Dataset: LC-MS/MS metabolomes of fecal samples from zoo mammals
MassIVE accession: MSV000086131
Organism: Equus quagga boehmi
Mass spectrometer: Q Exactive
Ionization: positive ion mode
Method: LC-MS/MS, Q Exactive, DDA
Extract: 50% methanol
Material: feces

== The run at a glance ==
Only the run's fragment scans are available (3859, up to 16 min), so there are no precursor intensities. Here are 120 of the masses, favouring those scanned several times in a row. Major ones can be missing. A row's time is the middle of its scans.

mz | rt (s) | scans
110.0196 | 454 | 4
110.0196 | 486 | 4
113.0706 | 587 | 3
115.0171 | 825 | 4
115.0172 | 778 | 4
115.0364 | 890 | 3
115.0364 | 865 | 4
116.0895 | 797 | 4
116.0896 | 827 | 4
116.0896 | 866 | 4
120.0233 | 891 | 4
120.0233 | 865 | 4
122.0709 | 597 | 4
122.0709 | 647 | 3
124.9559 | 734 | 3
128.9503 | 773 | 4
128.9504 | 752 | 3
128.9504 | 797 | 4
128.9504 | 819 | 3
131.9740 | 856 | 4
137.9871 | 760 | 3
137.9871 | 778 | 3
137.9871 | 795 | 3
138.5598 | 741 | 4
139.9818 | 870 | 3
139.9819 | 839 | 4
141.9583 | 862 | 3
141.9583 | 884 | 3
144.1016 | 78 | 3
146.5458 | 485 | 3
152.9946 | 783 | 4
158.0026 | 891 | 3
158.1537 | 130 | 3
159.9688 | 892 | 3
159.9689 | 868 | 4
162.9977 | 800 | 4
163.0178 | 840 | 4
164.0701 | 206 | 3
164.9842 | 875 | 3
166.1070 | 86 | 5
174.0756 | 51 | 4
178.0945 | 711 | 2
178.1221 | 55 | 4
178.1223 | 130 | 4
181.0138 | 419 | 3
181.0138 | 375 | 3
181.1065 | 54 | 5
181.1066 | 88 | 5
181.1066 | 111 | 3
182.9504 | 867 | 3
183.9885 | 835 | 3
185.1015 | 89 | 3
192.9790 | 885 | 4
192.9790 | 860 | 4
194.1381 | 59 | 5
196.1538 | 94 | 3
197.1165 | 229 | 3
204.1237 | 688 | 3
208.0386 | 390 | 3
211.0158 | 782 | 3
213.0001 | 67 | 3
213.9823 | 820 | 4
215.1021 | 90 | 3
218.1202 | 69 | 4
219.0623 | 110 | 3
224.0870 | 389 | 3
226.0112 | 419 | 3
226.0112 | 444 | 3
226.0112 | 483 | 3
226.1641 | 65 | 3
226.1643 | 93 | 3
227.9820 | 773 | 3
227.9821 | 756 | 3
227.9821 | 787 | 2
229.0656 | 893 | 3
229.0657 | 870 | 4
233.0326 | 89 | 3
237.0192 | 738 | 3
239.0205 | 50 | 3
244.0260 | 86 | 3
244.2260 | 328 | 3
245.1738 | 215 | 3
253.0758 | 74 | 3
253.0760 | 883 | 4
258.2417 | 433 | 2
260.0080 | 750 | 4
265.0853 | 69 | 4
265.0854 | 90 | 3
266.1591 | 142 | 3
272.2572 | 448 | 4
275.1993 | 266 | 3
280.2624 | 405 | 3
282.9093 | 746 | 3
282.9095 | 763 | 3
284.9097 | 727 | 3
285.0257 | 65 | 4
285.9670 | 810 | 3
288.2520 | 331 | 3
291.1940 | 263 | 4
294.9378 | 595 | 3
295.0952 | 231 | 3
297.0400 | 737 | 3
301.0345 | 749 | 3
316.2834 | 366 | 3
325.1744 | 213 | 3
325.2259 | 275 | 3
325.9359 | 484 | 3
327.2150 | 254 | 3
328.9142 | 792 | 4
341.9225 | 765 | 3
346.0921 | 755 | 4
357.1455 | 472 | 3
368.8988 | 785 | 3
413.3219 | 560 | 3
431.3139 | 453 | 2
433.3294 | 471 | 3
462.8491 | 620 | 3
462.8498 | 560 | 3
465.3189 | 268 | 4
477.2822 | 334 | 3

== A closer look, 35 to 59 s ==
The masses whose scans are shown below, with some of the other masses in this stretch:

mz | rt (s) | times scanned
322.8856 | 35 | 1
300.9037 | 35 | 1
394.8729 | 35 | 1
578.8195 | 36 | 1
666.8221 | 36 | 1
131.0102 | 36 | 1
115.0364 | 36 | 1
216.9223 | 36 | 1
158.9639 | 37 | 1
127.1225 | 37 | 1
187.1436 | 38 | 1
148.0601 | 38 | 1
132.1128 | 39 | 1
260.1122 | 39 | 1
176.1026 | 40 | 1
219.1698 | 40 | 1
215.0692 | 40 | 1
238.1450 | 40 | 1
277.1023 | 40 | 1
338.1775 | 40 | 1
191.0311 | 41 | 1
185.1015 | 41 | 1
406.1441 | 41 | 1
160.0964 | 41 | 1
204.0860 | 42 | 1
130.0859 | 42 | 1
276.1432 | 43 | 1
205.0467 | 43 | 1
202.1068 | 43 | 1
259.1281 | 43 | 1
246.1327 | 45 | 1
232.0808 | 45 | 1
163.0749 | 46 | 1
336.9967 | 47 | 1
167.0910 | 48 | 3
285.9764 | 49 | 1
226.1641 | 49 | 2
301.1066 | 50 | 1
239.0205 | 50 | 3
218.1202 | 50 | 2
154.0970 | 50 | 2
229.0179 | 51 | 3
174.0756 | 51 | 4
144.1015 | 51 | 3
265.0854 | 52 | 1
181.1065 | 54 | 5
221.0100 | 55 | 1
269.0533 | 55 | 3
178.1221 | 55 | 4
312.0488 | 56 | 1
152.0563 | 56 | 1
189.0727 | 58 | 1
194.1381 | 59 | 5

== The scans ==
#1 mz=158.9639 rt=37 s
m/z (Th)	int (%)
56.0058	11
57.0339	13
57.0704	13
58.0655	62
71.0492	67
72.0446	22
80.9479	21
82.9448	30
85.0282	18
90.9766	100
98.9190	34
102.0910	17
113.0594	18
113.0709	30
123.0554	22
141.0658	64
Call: No confident formula. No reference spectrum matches.

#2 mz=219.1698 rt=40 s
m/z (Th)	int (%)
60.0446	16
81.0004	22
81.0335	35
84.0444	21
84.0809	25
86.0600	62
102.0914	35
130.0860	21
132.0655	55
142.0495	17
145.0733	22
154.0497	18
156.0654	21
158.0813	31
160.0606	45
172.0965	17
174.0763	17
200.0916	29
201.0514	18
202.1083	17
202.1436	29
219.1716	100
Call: Best ion formula, uncertain: C10H23N2O3+.
Fragment ions: 60.0446 = C2H6NO+; 81.0335 = C5H5O+; 84.0444 = C4H6NO+; 84.0809 = C5H10N+; 86.0600 = C4H8NO+; 102.0914 = C5H12NO+; 130.0860 = C6H12NO2+ loss of C4H11NO; 132.0655 = C5H10NO3+ loss of C5H13N; 202.1436 = C10H20NO3+ loss of NH3; 219.1716 = C10H23N2O3+ (precursor)

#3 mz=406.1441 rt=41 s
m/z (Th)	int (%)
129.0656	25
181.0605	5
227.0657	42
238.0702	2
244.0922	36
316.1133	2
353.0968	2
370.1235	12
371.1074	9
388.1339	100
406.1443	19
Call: Best ion formula, uncertain: C15H24N3O10+.
Fragment ions: 129.0656 = C5H9N2O2+; 181.0605 = C8H9N2O3+; 227.0657 = C9H11N2O5+; 244.0922 = C9H14N3O5+; 370.1235 = C15H20N3O8+ loss of 2 H2O; 371.1074 = C15H19N2O9+ loss of H2O + NH3; 388.1339 = C15H22N3O9+ loss of H2O; 406.1443 = C15H24N3O10+ (precursor)

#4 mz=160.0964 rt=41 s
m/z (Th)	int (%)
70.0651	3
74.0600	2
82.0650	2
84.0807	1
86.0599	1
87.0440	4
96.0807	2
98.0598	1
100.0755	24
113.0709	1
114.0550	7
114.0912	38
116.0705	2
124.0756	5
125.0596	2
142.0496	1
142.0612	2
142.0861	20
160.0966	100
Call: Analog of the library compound (CC(NC(C(=O)O)C(C)O)C(=O)O); mass difference -31.9898, -O2. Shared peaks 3, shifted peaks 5. Likely C7H13NO3, observed as [M+H]+. Most simply two oxygens fewer, position undetermined. Treat the relationship as a lead only.
Fragment ions: 70.0651 = C4H8N+ loss of C3H6O3; 74.0600 = C3H8NO+ loss of C4H6O2; 82.0650 = C5H8N+ loss of C2H6O3; 84.0807 = C5H10N+ loss of C2H4O3; 96.0807 = C6H10N+ loss of CH2O2 + H2O; 100.0755 = C5H10NO+ loss of C2H4O2; 114.0912 = C6H12NO+ loss of CH2O2; 124.0756 = C7H10NO+ loss of 2 H2O; 142.0861 = C7H12NO2+ loss of H2O; 160.0966 = C7H14NO3+ (precursor)

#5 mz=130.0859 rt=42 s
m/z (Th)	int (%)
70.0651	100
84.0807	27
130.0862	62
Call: The ion is C6H12NO2+.
Fragment ions: 70.0651 = C4H8N+ loss of C2H4O2; 84.0807 = C5H10N+ loss of CH2O2; 130.0862 = C6H12NO2+ (precursor)

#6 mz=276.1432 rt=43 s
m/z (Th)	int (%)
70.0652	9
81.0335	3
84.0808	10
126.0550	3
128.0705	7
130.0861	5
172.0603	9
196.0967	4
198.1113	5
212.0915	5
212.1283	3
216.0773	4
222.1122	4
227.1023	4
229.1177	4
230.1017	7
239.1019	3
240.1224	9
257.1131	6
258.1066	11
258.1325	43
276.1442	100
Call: Best ion formula, uncertain: C12H22NO6+. This scan alone may not settle the call.
Fragment ions: 70.0652 = C4H8N+; 81.0335 = C5H5O+; 84.0808 = C5H10N+; 126.0550 = C6H8NO2+; 128.0705 = C6H10NO2+; 130.0861 = C6H12NO2+; 172.0603 = C7H10NO4+; 196.0967 = C10H14NO3+; 212.0915 = C10H14NO4+; 212.1283 = C11H18NO3+ loss of CH2O2 + H2O; 222.1122 = C12H16NO3+ loss of 3 H2O; 230.1017 = C10H16NO5+ loss of C2H6O; 240.1224 = C12H18NO4+ loss of 2 H2O; 258.1325 = C12H20NO5+ loss of H2O; 276.1442 = C12H22NO6+ (precursor)

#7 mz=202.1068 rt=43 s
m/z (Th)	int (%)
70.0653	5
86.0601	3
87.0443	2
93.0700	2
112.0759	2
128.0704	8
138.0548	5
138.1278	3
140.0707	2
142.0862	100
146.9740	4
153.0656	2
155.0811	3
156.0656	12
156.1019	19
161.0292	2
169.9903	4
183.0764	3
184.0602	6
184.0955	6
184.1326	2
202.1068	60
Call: The ion is C9H16NO4+.
Fragment ions: 70.0653 = C4H8N+; 128.0704 = C6H10NO2+ loss of C3H6O2; 138.0548 = C7H8NO2+; 142.0862 = C7H12NO2+ loss of C2H4O2; 156.0656 = C7H10NO3+ loss of C2H6O; 156.1019 = C8H14NO2+ loss of CH2O2; 202.1068 = C9H16NO4+ (precursor)

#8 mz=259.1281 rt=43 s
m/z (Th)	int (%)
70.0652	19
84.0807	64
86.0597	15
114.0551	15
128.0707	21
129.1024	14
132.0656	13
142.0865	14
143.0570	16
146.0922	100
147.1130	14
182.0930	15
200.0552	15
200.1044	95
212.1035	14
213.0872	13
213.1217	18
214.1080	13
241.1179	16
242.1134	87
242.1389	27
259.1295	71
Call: Best ion formula, uncertain: C11H19N2O5+.
Fragment ions: 70.0652 = C4H8N+; 84.0807 = C5H10N+; 86.0597 = C4H8NO+; 114.0551 = C5H8NO2+; 128.0707 = C6H10NO2+; 129.1024 = C6H13N2O+; 132.0656 = C5H10NO3+; 142.0865 = C7H12NO2+; 147.1130 = C6H15N2O2+; 182.0930 = C10H14O3+•; 200.0552 = C8H10NO5+ loss of C3H9N; 213.0872 = C9H13N2O4+ loss of C2H6O; 214.1080 = C10H16NO4+ loss of CH3NO; 241.1179 = C11H17N2O4+ loss of H2O; 259.1295 = C11H19N2O5+ (precursor)

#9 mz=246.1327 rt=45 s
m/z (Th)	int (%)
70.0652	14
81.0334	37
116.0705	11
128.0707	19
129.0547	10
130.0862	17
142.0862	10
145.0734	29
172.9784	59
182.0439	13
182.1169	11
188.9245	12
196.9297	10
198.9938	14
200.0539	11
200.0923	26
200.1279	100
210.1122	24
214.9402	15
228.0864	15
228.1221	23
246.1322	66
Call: Likely formula C11H19NO5 ([M+H]+, ion C11H20NO5+).
Fragment ions: 70.0652 = C4H8N+; 81.0334 = C5H5O+; 116.0705 = C5H10NO2+; 128.0707 = C6H10NO2+; 129.0547 = C6H9O3+; 130.0862 = C6H12NO2+; 142.0862 = C7H12NO2+; 182.1169 = C10H16NO2+ loss of CH2O2 + H2O; 200.0923 = C9H14NO4+ loss of C2H6O; 200.1279 = C10H18NO3+ loss of CH2O2; 210.1122 = C11H16NO3+ loss of 2 H2O; 228.1221 = C11H18NO4+ loss of H2O; 246.1322 = C11H20NO5+ (precursor)

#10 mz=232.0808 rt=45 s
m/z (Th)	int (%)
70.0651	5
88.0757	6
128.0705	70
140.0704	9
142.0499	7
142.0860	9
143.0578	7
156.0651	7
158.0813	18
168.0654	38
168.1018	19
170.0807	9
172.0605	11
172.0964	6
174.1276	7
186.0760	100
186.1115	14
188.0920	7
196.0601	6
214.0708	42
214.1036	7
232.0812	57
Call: Likely formula C9H13NO6 ([M+H]+, ion C9H14NO6+).
Fragment ions: 70.0651 = C4H8N+; 88.0757 = C4H10NO+; 128.0705 = C6H10NO2+; 140.0704 = C7H10NO2+ loss of C2H4O4; 142.0499 = C6H8NO3+ loss of C3H6O3; 142.0860 = C7H12NO2+ loss of C2H2O4; 156.0651 = C7H10NO3+ loss of C2H4O3; 158.0813 = C7H12NO3+ loss of C2H2O3; 168.0654 = C8H10NO3+ loss of CH2O2 + H2O; 170.0807 = C8H12NO3+ loss of CH2O3; 172.0605 = C7H10NO4+ loss of C2H4O2; 186.0760 = C8H12NO4+ loss of CH2O2; 188.0920 = C8H14NO4+ loss of CO2; 196.0601 = C9H10NO4+ loss of 2 H2O; 214.0708 = C9H12NO5+ loss of H2O; 232.0812 = C9H14NO6+ (precursor)

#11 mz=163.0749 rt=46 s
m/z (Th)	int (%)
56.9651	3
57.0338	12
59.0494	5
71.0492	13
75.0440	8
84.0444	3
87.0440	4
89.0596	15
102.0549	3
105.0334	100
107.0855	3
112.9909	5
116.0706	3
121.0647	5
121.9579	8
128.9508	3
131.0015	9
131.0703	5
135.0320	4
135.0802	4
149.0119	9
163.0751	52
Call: The ion is C10H11O2+.
Fragment ions: 57.0338 = C3H5O+; 59.0494 = C3H7O+; 71.0492 = C4H7O+ loss of C6H4O; 75.0440 = C3H7O2+ loss of C7H4; 105.0334 = C7H5O+ loss of C3H6O; 121.0647 = C8H9O+ loss of C2H2O; 163.0751 = C10H11O2+ (precursor)
Candidates for C10H10O2 [M+H]+, with the chance of each: 0.35 Benzoylacetone, CC(=O)CC(=O)c1ccccc1; 0.15 Allyl benzoate, C=CCOC(=O)c1ccccc1; 0.50 something else

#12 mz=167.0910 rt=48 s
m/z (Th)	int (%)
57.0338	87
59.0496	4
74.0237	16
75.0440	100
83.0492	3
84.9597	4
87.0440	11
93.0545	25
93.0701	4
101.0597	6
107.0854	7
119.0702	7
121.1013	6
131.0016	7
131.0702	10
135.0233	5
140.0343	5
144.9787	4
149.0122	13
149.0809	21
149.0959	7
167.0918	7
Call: Likely formula C6H14O5 ([M+H]+, ion C6H15O5+).
Fragment ions: 57.0338 = C3H5O+; 59.0496 = C3H7O+; 75.0440 = C3H7O2+ loss of C3H8O3; 87.0440 = C4H7O2+; 93.0545 = C3H9O3+ loss of C3H6O2; 101.0597 = C5H9O2+; 119.0702 = C5H11O3+ loss of CH4O2; 131.0702 = C6H11O3+ loss of 2 H2O; 149.0809 = C6H13O4+ loss of H2O; 167.0918 = C6H15O5+ (precursor)
Candidates for C6H14O5 [M+H]+, with the chance of each: 0.48 Diglycerol, OCC(O)COCC(O)CO; 0.52 something else

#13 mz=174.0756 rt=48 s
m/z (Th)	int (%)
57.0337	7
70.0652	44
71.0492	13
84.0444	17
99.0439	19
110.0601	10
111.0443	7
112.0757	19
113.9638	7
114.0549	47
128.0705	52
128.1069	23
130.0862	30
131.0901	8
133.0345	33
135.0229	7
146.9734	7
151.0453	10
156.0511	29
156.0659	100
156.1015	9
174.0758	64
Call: Likely formula C7H11NO4 ([M+H]+, ion C7H12NO4+).
Fragment ions: 57.0337 = C3H5O+; 70.0652 = C4H8N+; 71.0492 = C4H7O+; 84.0444 = C4H6NO+ loss of C3H6O3; 99.0439 = C5H7O2+ loss of C2H5NO2; 110.0601 = C6H8NO+ loss of CH2O2 + H2O; 111.0443 = C6H7O2+ loss of CH5NO2; 112.0757 = C6H10NO+ loss of CH2O3; 114.0549 = C5H8NO2+ loss of C2H4O2; 128.0705 = C6H10NO2+ loss of CH2O2; 130.0862 = C6H12NO2+ loss of CO2; 156.0659 = C7H10NO3+ loss of H2O; 174.0758 = C7H12NO4+ (precursor)

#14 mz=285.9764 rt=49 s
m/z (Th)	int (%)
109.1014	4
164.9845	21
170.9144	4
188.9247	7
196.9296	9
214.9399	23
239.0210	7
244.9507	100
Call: Reads as inorganic or metal-containing ion.

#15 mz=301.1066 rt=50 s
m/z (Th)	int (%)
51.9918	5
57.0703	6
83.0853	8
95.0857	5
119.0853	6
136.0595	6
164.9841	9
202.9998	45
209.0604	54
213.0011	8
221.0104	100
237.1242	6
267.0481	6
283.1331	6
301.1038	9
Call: Fragments with one fitting formula: 119.0853 C9H11+, 95.0857 C7H11+, 83.0853 C6H11+, 57.0703 C4H9+. No confident formula. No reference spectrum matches.

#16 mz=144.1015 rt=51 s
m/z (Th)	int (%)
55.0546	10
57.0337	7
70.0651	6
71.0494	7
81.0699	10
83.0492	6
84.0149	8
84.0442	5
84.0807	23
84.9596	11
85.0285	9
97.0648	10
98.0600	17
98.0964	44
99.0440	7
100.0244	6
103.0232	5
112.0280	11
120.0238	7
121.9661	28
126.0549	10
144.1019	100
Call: The ion is C7H14NO2+.
Fragment ions: 55.0546 = C4H7+ loss of C3H7NO2; 57.0337 = C3H5O+ loss of C4H9NO; 70.0651 = C4H8N+ loss of C3H6O2; 71.0494 = C4H7O+ loss of C3H7NO; 81.0699 = C6H9+ loss of CH5NO2; 83.0492 = C5H7O+ loss of C2H7NO; 84.0442 = C4H6NO+ loss of C3H8O; 84.0807 = C5H10N+ loss of C2H4O2; 85.0285 = C4H5O2+ loss of C3H9N; 97.0648 = C6H9O+ loss of CH5NO; 98.0600 = C5H8NO+ loss of C2H6O; 98.0964 = C6H12N+ loss of CH2O2; 99.0440 = C5H7O2+ loss of C2H7N; 144.1019 = C7H14NO2+ (precursor)

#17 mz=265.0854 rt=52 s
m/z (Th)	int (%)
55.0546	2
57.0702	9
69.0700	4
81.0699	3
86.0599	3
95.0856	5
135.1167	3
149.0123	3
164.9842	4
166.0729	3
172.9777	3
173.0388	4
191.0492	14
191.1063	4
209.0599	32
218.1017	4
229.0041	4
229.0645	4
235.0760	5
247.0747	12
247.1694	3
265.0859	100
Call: Level 4: C17H13O3+.
Fragment ions: 209.0599 = C14H9O2+ loss of C3H4O; 229.0645 = C17H9O+ loss of 2 H2O; 235.0760 = C16H11O2+ loss of CH2O; 247.0747 = C17H11O2+ loss of H2O; 265.0859 = C17H13O3+ (precursor)

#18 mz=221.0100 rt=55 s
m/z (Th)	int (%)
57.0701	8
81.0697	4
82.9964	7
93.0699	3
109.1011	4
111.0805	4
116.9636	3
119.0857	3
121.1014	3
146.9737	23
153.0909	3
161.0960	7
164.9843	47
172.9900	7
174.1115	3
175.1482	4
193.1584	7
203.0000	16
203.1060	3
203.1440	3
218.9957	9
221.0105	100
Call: Reads as iron adduct ion (FeC6H13O5+).

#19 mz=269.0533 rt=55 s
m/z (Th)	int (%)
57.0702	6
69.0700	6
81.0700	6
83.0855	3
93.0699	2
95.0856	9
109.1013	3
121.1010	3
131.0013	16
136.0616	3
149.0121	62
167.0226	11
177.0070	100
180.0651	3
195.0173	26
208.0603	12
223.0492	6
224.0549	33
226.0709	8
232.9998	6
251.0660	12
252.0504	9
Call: Reads as calcium adduct ion (CaC8H16NO5Na+).

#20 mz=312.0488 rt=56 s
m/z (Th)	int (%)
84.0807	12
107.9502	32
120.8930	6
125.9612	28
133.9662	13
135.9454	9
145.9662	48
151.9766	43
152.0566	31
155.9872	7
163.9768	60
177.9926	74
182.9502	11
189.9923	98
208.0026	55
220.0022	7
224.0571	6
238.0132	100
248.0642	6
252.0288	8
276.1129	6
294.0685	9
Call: Reads as iron adduct ion (FeC9H20O8+).

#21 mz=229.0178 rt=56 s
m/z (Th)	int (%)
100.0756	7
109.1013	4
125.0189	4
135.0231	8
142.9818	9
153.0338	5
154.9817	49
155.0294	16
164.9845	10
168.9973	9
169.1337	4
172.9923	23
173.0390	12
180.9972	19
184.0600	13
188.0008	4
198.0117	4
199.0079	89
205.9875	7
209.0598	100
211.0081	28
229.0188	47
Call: Precursor loses H2O to 211.0081, CH2O to 199.0079. No confident formula. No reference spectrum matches.

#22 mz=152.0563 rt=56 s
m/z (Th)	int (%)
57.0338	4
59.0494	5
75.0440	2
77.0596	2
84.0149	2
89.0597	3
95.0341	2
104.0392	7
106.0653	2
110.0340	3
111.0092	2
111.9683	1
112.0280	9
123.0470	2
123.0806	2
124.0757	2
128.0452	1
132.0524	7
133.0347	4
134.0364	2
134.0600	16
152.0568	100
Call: Best ion formula, uncertain: C5H6N5O+.

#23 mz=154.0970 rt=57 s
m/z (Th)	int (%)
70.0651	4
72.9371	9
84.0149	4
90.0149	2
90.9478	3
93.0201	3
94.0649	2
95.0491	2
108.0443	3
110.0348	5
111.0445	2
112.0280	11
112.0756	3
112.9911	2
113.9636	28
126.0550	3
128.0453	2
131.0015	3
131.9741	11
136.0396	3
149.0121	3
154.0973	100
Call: The ion is C7H12N3O+. This scan alone may not settle the call.

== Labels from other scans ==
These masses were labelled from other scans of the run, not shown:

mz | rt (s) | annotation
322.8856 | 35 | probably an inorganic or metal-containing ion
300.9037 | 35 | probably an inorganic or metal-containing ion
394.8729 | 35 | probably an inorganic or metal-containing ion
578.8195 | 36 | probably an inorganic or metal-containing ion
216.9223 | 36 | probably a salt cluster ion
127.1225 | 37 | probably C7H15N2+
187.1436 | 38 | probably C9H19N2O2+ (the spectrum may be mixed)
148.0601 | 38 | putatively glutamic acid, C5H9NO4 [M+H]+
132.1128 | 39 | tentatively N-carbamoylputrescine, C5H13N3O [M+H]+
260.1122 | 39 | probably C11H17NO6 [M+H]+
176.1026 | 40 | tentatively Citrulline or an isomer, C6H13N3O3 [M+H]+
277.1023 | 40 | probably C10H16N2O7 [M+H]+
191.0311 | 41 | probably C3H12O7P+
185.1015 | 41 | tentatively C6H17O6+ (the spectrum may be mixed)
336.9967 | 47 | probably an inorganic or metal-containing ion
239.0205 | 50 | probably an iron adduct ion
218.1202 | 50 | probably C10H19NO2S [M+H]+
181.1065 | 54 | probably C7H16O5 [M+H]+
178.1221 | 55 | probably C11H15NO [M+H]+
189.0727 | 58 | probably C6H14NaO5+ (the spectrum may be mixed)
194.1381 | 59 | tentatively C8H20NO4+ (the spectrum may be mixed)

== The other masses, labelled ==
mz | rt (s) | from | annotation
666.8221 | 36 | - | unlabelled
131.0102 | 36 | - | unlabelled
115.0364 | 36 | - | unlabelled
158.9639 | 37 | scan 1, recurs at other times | unlabelled (perhaps background, or a peak's tail)
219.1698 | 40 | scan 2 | tentatively C10H23N2O3+
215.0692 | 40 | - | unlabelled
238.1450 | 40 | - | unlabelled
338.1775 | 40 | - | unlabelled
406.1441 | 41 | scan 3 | tentatively C15H24N3O10+
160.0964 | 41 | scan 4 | probably C7H13NO3 [M+H]+
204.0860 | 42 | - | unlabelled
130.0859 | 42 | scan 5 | C6H12NO2+
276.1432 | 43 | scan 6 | tentatively C12H22NO6+
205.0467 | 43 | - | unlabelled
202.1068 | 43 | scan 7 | C9H16NO4+
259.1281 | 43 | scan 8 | tentatively C11H19N2O5+
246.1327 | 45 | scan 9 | probably C11H19NO5 [M+H]+
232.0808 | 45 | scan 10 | probably C9H13NO6 [M+H]+
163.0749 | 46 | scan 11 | C10H11O2+
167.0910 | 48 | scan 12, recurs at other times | probably C6H14O5 [M+H]+ (perhaps background, or a peak's tail)
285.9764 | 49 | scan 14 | probably an inorganic or metal-containing ion
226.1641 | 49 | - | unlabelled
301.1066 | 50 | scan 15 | unlabelled
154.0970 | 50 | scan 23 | probably C7H12N3O+
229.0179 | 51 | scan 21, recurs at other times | unlabelled (perhaps background, or a peak's tail)
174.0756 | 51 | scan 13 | probably C7H11NO4 [M+H]+
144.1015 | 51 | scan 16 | C7H14NO2+
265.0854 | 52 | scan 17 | C17H13O3+
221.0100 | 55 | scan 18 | probably an iron adduct ion
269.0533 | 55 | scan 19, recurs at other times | probably a calcium adduct ion (perhaps background, or a peak's tail)
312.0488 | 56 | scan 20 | probably an iron adduct ion
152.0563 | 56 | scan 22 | tentatively C5H6N5O+